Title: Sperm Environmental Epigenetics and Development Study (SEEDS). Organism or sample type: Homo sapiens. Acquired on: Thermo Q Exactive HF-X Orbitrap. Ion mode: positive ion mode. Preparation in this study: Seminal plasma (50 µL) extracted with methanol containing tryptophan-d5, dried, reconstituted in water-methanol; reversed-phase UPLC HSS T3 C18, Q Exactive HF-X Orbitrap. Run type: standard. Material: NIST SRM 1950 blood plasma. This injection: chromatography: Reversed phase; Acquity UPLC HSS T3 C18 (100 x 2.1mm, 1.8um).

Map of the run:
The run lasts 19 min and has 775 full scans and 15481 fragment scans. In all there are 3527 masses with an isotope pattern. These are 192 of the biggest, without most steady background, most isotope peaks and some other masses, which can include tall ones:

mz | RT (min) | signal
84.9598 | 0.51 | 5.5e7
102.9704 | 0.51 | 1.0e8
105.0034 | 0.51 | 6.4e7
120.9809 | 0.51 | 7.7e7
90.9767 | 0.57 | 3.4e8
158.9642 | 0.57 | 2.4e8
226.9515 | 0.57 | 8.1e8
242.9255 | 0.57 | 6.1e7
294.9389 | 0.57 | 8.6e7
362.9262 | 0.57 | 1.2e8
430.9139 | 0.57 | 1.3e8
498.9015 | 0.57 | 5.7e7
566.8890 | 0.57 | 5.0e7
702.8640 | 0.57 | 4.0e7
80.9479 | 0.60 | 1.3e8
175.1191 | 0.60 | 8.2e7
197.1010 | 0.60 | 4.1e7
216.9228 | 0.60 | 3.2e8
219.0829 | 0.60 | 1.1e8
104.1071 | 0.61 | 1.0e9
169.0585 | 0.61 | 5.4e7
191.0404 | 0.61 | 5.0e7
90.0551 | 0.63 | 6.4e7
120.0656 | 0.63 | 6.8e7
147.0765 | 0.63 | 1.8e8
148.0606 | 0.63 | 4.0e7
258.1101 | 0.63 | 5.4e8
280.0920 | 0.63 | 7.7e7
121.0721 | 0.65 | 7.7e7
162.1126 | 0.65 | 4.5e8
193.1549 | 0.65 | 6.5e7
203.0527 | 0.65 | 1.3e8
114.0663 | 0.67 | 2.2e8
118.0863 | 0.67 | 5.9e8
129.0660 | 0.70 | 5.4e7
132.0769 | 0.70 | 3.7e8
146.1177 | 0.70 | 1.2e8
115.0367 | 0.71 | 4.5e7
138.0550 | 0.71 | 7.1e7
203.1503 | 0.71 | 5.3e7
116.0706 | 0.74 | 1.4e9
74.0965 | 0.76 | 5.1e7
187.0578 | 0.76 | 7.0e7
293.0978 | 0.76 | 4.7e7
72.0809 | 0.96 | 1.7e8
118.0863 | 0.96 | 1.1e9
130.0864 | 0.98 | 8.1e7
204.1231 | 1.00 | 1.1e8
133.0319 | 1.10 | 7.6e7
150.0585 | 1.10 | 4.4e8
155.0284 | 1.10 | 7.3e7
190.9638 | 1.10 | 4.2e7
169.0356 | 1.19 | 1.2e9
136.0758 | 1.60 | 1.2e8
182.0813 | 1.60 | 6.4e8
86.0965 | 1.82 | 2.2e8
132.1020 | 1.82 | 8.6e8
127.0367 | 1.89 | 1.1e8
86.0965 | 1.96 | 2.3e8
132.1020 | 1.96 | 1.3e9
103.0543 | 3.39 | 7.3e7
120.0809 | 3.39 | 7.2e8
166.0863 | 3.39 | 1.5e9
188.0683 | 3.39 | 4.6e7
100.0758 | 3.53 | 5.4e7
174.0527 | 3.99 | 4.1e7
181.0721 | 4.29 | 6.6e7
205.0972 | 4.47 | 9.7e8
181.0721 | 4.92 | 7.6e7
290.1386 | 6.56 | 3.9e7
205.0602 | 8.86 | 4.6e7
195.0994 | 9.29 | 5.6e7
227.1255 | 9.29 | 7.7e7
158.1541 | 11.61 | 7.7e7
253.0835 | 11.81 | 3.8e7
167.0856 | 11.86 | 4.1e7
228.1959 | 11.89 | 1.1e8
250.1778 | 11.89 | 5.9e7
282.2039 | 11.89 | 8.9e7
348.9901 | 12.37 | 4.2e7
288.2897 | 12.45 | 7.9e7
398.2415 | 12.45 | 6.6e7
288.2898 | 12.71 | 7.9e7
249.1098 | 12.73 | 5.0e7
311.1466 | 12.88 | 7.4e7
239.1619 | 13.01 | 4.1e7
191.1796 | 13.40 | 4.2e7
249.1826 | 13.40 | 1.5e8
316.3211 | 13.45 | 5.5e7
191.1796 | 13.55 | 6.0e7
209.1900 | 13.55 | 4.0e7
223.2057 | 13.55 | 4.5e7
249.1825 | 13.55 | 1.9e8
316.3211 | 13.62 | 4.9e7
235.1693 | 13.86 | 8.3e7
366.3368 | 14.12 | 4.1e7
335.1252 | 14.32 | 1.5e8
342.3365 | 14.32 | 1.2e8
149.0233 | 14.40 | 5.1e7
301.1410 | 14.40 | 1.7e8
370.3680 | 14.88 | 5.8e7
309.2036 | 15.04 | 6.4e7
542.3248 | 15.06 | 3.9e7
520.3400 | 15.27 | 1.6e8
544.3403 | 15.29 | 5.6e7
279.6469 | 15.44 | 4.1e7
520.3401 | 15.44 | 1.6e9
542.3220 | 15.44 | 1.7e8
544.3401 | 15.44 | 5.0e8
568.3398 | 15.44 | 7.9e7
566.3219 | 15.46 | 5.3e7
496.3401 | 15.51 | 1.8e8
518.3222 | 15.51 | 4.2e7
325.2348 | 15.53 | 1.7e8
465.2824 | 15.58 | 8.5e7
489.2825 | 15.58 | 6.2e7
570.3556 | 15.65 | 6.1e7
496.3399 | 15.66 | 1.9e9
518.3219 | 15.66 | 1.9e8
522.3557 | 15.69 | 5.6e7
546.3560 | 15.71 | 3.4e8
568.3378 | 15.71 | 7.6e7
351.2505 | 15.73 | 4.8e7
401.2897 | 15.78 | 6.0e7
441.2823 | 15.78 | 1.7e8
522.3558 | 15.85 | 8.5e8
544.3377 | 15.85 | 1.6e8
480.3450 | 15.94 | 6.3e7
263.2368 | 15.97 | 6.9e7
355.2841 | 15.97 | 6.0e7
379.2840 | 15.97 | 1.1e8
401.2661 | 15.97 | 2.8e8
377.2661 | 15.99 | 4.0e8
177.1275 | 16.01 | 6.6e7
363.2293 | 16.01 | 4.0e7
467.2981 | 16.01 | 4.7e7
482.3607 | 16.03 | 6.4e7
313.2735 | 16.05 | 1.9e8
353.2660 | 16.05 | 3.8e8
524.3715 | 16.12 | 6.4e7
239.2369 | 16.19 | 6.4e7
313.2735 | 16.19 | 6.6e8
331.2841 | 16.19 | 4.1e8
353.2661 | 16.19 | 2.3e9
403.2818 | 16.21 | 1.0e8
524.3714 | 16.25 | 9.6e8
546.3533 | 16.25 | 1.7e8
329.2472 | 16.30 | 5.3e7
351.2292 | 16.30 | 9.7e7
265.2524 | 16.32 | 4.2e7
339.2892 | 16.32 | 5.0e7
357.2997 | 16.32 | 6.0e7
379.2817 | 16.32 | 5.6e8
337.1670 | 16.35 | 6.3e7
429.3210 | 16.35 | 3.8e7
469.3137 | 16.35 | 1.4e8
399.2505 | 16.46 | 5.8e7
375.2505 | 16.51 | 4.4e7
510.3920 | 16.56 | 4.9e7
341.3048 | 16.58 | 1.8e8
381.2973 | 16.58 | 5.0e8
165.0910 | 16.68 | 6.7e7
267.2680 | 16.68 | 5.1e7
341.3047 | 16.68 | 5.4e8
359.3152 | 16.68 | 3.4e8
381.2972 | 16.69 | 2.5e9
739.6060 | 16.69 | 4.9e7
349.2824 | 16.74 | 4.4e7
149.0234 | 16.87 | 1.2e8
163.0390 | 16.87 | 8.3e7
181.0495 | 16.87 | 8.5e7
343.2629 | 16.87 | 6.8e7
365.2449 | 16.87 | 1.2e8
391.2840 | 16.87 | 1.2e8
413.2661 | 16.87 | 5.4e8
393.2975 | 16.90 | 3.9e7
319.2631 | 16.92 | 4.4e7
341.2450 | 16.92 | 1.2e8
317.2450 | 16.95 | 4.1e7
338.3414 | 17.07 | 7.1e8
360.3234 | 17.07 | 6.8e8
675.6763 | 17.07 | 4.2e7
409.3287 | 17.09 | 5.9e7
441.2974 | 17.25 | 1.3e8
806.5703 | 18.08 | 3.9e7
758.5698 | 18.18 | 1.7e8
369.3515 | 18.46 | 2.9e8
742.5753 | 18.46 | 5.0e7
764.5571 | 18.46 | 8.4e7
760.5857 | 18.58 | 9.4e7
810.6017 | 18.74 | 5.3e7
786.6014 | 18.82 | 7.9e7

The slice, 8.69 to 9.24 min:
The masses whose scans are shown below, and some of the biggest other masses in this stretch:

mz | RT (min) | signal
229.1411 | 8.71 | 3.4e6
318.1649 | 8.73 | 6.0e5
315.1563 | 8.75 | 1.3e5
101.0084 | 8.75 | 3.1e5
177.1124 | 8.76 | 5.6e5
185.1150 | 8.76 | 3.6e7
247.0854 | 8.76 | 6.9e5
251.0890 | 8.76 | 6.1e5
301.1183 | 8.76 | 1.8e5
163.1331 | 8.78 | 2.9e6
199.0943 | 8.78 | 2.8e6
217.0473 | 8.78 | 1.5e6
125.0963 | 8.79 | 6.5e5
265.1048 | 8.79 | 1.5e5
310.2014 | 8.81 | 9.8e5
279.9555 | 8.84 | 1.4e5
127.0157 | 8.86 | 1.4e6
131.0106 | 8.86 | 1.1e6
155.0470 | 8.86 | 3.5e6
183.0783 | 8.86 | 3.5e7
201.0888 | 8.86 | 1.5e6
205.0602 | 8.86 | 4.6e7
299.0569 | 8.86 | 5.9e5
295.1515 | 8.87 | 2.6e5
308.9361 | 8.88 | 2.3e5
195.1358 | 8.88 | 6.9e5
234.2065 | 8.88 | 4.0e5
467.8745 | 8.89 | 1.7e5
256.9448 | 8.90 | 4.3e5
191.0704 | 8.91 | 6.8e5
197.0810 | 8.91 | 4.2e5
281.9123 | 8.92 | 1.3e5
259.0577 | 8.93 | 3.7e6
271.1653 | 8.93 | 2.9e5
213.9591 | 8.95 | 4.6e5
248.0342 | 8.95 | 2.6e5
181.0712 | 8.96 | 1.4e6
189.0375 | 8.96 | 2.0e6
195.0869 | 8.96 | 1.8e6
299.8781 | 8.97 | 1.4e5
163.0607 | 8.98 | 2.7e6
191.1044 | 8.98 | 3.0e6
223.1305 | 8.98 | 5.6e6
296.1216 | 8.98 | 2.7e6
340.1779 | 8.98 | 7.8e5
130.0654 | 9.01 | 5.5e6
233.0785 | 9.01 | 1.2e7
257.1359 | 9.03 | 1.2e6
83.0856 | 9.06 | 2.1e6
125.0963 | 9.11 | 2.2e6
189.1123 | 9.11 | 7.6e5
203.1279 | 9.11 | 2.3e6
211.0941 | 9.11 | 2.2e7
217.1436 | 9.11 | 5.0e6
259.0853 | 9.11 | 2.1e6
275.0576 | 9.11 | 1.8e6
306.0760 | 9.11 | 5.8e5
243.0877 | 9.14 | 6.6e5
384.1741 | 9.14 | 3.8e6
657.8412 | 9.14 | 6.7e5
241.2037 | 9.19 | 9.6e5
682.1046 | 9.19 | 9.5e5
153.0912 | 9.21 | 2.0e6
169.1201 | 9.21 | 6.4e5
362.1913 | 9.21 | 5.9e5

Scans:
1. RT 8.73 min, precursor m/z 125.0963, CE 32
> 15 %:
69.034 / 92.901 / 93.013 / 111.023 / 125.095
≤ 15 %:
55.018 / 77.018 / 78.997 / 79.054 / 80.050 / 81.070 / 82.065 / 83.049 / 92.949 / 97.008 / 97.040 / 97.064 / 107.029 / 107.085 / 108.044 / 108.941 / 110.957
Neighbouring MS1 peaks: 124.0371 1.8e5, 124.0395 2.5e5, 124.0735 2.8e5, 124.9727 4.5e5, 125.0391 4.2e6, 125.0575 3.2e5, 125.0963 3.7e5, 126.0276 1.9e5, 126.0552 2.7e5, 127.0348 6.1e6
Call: Ion formula probably C8H13O+. This ion alone may not settle the call. Much of the strong signal is not assigned to this ion. The spectrum may be mixed.

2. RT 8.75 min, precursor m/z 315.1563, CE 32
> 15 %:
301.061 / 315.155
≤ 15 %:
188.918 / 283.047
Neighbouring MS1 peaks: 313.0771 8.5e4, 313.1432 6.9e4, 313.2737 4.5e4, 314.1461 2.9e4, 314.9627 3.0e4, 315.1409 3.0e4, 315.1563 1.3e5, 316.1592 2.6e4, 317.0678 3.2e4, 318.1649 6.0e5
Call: Composition C17H24NaO4+; not identified further. This ion alone may not settle the call.

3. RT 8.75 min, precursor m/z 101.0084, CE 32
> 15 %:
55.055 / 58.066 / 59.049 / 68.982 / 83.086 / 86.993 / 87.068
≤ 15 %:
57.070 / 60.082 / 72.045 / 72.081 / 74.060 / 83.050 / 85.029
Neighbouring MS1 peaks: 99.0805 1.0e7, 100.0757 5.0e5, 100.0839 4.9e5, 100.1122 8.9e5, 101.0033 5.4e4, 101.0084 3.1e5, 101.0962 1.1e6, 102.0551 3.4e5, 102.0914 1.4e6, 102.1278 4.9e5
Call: Mass differences fit CH4O to 68.982. Formula: undetermined. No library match. The spectrum may be mixed.

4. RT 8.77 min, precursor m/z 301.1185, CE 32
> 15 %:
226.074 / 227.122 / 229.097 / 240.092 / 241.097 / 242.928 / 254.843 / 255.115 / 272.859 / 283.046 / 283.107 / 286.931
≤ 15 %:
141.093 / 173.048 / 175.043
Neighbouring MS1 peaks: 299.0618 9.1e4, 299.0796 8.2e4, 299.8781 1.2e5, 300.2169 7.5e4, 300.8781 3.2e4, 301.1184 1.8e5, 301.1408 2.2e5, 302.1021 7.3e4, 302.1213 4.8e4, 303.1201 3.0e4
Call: Mass differences fit H2O to 283.107, C2H4O2 to 241.097. Ion formula probably C16H17N2O4+. This spectrum alone may not be enough to confirm it. The spectrum may be mixed.

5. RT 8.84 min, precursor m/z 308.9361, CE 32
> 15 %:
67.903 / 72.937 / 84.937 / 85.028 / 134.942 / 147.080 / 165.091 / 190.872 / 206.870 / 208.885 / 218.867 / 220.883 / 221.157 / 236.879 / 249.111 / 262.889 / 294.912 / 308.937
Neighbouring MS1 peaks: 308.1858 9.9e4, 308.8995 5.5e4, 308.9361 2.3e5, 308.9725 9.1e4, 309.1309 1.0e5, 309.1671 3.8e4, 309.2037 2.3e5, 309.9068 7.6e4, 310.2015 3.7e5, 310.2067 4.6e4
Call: Likely inorganic or metal-containing ion. (p = 0.80) The spectrum may be mixed.

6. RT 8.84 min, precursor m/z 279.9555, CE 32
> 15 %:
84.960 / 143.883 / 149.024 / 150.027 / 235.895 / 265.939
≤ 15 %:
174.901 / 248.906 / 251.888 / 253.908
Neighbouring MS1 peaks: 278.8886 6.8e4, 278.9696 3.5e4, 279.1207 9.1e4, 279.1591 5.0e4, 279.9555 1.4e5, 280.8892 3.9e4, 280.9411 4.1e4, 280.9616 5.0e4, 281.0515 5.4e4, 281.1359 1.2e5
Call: Likely inorganic or metal-containing ion. (p = 0.80)

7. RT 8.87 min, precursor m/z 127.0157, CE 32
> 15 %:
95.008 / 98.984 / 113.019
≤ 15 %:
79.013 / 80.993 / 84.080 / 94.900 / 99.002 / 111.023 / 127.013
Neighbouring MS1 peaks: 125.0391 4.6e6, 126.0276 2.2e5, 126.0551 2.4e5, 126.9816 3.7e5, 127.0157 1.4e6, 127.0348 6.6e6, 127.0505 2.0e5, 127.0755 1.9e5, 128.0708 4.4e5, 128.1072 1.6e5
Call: Mass differences fit C2H4 to 98.984. Ion formula probably C2H8O4P+. This spectrum alone may not be enough to confirm it. Much of the strong signal is not assigned to this ion. The spectrum may be mixed.

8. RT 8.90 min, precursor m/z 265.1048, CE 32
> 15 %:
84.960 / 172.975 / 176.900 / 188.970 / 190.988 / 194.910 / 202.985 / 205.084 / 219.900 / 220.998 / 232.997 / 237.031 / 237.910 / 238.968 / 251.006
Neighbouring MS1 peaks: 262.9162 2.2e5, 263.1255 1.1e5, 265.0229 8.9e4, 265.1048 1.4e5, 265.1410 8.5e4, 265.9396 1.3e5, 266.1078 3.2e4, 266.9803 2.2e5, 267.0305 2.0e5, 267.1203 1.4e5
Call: Mass differences fit C2H4O2 to 205.084. Ion formula probably C12H18NaO5+. This ion alone may not settle the call. Much of the strong signal is not assigned to this ion. The spectrum may be mixed.

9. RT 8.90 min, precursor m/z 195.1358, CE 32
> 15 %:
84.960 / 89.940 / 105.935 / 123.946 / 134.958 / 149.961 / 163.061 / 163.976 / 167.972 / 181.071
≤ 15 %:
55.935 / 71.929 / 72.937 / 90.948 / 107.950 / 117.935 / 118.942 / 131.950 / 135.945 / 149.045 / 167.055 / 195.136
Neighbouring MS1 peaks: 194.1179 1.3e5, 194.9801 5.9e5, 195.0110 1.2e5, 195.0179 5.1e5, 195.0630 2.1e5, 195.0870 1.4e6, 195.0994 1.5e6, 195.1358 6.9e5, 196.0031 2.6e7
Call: Likely inorganic or metal-containing ion. (p = 0.80) The spectrum may be mixed.

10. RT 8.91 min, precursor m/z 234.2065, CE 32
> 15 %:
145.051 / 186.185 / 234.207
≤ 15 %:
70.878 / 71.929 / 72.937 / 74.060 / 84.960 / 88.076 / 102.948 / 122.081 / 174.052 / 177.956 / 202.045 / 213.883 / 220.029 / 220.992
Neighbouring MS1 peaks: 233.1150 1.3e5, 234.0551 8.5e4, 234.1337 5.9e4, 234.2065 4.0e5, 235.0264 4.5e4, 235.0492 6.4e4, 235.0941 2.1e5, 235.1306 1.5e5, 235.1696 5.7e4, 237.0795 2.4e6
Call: Ion formula probably C12H28NO3+. This spectrum alone may not be enough to confirm it.

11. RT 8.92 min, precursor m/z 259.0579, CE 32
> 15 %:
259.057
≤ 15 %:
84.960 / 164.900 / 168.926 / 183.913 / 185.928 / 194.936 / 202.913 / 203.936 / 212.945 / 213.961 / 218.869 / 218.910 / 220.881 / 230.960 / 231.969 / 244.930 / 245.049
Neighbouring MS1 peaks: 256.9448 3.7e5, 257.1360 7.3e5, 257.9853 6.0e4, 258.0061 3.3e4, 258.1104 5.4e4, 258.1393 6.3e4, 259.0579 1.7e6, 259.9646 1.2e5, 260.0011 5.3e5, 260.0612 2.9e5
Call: Composition C12H12NaO5+; not identified further. This ion alone may not settle the call.

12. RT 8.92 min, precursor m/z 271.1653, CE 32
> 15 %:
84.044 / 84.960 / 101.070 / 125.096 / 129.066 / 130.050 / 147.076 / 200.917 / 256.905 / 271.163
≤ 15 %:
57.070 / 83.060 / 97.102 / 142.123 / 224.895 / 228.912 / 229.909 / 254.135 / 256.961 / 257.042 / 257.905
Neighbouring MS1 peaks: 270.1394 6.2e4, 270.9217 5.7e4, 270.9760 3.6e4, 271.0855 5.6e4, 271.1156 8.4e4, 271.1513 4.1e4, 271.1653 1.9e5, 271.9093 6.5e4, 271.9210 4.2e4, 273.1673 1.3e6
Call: Fragments with one fitting formula: 147.076 C5H11N2O3+, 130.050 C5H8NO3+, 129.066 C5H9N2O2+, 125.096 C8H13O+, 84.044 C4H6NO+. Formula: undetermined. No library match. The spectrum may be mixed.

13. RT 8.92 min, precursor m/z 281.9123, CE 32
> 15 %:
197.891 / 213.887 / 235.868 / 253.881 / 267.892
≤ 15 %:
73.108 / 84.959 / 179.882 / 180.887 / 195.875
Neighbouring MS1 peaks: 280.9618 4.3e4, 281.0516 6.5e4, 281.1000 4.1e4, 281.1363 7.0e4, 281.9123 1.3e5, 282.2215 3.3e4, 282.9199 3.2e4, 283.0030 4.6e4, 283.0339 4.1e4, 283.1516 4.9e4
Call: Likely inorganic or metal-containing ion. (p = 0.65)

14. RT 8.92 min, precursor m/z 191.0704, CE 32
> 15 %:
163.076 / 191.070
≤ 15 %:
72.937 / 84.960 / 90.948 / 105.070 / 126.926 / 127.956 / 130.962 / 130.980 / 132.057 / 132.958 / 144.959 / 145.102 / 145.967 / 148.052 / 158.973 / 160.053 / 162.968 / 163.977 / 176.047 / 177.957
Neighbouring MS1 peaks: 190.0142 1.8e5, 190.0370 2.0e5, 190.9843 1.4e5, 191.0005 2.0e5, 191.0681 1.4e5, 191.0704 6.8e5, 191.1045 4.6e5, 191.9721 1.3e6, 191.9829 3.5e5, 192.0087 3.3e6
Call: Mass differences fit CO to 163.076. Likely 3,4-Dimethoxycinnamic acid, COc1ccc(C=CC(=O)O)cc1OC or a close isomer (C11H12O4, [M+H-H2O]+). (p = 0.74) The spectrum may be mixed.
Ranked candidates for C11H12O4 [M+H-H2O]+: 3,4-Dimethoxycinnamic acid, COc1ccc(C=CC(=O)O)cc1OC (46%) | something else (54%)

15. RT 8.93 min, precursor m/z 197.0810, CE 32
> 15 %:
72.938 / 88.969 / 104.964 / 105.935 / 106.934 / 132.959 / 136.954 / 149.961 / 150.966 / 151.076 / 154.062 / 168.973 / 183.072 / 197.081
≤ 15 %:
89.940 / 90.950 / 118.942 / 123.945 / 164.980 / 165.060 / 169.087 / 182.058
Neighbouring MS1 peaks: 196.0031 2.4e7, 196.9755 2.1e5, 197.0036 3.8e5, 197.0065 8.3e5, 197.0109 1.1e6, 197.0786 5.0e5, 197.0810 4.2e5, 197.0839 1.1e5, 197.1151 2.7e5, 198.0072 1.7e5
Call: Fragment formulas: 169.087 C9H13O3+, 151.076 C9H11O2+. Ion C10H13O4+, likely [M+H]+ of C10H12O4; structure open. Much of the strong signal is not assigned to this ion. The spectrum may be mixed.

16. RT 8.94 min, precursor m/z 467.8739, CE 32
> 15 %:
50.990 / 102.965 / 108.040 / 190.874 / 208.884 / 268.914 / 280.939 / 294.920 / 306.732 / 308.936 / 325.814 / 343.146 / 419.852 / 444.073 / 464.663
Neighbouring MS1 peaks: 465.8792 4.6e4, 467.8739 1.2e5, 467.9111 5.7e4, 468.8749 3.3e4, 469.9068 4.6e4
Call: Likely inorganic or metal-containing ion. (p = 0.65)

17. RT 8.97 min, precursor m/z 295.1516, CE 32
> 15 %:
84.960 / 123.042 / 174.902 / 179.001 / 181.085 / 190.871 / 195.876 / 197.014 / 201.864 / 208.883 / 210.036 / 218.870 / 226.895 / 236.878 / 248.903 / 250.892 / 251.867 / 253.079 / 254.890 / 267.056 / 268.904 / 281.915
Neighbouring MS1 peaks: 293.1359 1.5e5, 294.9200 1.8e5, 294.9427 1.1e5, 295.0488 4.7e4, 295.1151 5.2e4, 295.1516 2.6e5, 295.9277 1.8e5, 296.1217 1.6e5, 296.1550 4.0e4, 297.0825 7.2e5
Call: Likely inorganic or metal-containing ion. A better scan would help confirm this. (p = 0.78) The spectrum may be mixed.

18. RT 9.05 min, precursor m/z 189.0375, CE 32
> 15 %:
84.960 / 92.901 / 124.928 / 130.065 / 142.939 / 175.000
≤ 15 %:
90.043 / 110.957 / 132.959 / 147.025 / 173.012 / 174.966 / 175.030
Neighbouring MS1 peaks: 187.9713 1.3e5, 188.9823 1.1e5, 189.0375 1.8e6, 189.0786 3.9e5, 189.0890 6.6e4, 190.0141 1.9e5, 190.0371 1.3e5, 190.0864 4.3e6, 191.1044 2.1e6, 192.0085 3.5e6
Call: Likely inorganic or metal-containing ion. (p = 0.80)

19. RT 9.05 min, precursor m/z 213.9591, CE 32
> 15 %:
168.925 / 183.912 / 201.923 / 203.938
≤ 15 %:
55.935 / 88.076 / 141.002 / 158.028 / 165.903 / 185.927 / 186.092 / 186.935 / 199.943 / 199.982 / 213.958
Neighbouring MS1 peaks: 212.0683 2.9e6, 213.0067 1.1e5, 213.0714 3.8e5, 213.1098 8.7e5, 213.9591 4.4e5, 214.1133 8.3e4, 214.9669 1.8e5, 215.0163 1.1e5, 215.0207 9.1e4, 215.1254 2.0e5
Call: Likely inorganic or metal-containing ion. (p = 0.80)

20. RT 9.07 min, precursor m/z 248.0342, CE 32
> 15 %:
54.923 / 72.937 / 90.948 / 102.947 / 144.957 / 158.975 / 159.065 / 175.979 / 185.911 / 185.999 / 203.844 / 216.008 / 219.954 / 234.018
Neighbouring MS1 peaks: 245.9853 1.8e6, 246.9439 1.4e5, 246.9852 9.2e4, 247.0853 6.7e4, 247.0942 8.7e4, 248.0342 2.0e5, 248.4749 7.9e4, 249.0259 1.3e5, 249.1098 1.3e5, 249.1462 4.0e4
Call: Likely inorganic or metal-containing ion. (p = 0.65)

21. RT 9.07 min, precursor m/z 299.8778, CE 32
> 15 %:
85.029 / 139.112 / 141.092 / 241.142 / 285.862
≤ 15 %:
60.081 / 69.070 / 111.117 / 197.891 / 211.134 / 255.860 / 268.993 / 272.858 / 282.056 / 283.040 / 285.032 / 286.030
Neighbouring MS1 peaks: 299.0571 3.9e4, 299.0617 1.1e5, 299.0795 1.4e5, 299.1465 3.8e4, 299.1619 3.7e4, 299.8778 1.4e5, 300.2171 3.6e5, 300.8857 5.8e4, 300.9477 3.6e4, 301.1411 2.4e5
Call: Fragments with one fitting formula: 85.029 C4H5O2+, 69.070 C5H9+, 60.081 C3H10N+. Formula: undetermined. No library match. The spectrum may be mixed.

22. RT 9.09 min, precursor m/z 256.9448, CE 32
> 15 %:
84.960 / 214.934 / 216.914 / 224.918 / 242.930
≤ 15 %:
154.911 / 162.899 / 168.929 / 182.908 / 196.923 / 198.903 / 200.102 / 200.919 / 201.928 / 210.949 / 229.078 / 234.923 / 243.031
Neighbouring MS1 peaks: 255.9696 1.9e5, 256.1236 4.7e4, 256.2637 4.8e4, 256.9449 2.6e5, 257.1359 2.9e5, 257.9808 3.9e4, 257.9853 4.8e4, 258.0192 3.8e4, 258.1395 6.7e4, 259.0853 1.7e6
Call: Likely inorganic or metal-containing ion. (p = 0.80) The spectrum may be mixed.

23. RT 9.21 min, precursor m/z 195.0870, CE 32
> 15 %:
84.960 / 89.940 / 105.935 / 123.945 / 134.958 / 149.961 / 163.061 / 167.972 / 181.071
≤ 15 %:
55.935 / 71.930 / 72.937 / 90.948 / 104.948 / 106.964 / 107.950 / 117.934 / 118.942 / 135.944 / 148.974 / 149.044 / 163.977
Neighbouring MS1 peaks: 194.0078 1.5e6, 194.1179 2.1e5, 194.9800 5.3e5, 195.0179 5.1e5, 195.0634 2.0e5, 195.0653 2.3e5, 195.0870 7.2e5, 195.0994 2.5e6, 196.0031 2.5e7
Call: Mass differences fit CH4O to 163.061. Formula: undetermined. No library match. The spectrum may be mixed.

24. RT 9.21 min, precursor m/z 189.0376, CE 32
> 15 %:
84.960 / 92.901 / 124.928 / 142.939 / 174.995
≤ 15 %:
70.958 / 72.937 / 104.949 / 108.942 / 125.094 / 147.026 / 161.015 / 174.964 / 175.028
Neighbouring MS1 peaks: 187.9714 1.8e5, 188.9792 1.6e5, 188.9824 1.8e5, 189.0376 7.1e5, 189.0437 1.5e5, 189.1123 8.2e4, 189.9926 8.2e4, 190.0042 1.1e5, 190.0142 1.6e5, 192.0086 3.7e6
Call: Likely inorganic or metal-containing ion. (p = 0.80) The spectrum may be mixed.

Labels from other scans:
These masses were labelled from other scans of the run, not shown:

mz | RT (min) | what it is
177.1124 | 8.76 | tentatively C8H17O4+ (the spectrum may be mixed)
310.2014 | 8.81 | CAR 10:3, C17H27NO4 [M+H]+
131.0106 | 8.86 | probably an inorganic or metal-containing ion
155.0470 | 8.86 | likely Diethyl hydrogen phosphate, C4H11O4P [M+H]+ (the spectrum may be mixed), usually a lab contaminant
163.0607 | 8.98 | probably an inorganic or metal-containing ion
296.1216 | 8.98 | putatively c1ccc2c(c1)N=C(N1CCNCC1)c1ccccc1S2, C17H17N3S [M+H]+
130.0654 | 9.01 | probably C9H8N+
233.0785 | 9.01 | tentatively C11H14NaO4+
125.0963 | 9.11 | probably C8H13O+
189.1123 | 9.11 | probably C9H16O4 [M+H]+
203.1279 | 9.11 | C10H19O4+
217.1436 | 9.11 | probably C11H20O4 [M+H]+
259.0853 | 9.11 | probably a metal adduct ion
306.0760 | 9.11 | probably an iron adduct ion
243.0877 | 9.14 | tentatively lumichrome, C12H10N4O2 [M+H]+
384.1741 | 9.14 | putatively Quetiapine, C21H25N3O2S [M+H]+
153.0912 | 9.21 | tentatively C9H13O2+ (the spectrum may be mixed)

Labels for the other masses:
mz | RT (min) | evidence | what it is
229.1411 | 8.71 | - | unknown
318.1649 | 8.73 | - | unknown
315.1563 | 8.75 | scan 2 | probably C17H24NaO4+
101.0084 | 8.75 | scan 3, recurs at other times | unknown (perhaps background, or a peak's tail)
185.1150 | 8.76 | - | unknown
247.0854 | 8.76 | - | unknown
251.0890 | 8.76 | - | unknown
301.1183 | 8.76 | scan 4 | tentatively C16H17N2O4+ (the spectrum may be mixed)
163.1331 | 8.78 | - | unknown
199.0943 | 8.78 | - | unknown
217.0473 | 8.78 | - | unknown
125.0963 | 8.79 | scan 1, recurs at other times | tentatively C8H13O+ (the spectrum may be mixed) (perhaps background, or a peak's tail)
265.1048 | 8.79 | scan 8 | tentatively C12H18NaO5+ (the spectrum may be mixed)
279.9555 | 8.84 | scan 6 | probably an inorganic or metal-containing ion
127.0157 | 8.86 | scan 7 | tentatively C2H8O4P+ (the spectrum may be mixed)
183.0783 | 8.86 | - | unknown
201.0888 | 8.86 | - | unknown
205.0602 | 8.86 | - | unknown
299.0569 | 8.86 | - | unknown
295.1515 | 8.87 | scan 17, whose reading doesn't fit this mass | unknown
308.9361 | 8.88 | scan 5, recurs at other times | probably an inorganic or metal-containing ion (perhaps background, or a peak's tail)
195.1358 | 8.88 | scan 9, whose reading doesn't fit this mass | unknown
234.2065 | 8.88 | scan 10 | tentatively C12H28NO3+
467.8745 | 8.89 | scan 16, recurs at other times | probably an inorganic or metal-containing ion (perhaps background, or a peak's tail)
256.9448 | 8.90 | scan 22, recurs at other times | probably an inorganic or metal-containing ion (perhaps background, or a peak's tail)
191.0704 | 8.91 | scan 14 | likely 3,4-Dimethoxycinnamic acid or an isomer, C11H12O4 [M+H-H2O]+ (the spectrum may be mixed)
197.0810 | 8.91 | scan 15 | probably C10H12O4 [M+H]+ (the spectrum may be mixed)
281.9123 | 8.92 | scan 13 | probably an inorganic or metal-containing ion
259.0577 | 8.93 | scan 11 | probably C12H12NaO5+
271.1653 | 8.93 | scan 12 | unknown
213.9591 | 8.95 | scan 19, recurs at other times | probably an inorganic or metal-containing ion (perhaps background, or a peak's tail)
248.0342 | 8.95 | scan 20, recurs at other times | probably an inorganic or metal-containing ion (perhaps background, or a peak's tail)
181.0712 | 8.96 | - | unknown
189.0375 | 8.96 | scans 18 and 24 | probably an inorganic or metal-containing ion
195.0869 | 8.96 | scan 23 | unknown
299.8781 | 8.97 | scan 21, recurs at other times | unknown (perhaps background, or a peak's tail)
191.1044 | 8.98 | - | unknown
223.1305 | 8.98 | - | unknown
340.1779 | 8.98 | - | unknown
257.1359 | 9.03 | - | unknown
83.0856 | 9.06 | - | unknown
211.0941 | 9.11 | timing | probably [M+Na]+ of the molecule that gives 189.1123 (C9H16O4)
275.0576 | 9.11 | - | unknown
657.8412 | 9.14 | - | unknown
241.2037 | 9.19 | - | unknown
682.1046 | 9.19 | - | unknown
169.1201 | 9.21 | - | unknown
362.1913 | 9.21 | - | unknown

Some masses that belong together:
- At 9.11 min, 2 masses probably come from one molecule, C9H16O4: 189.1123 [M+H]+ and 211.0941 [M+Na]+.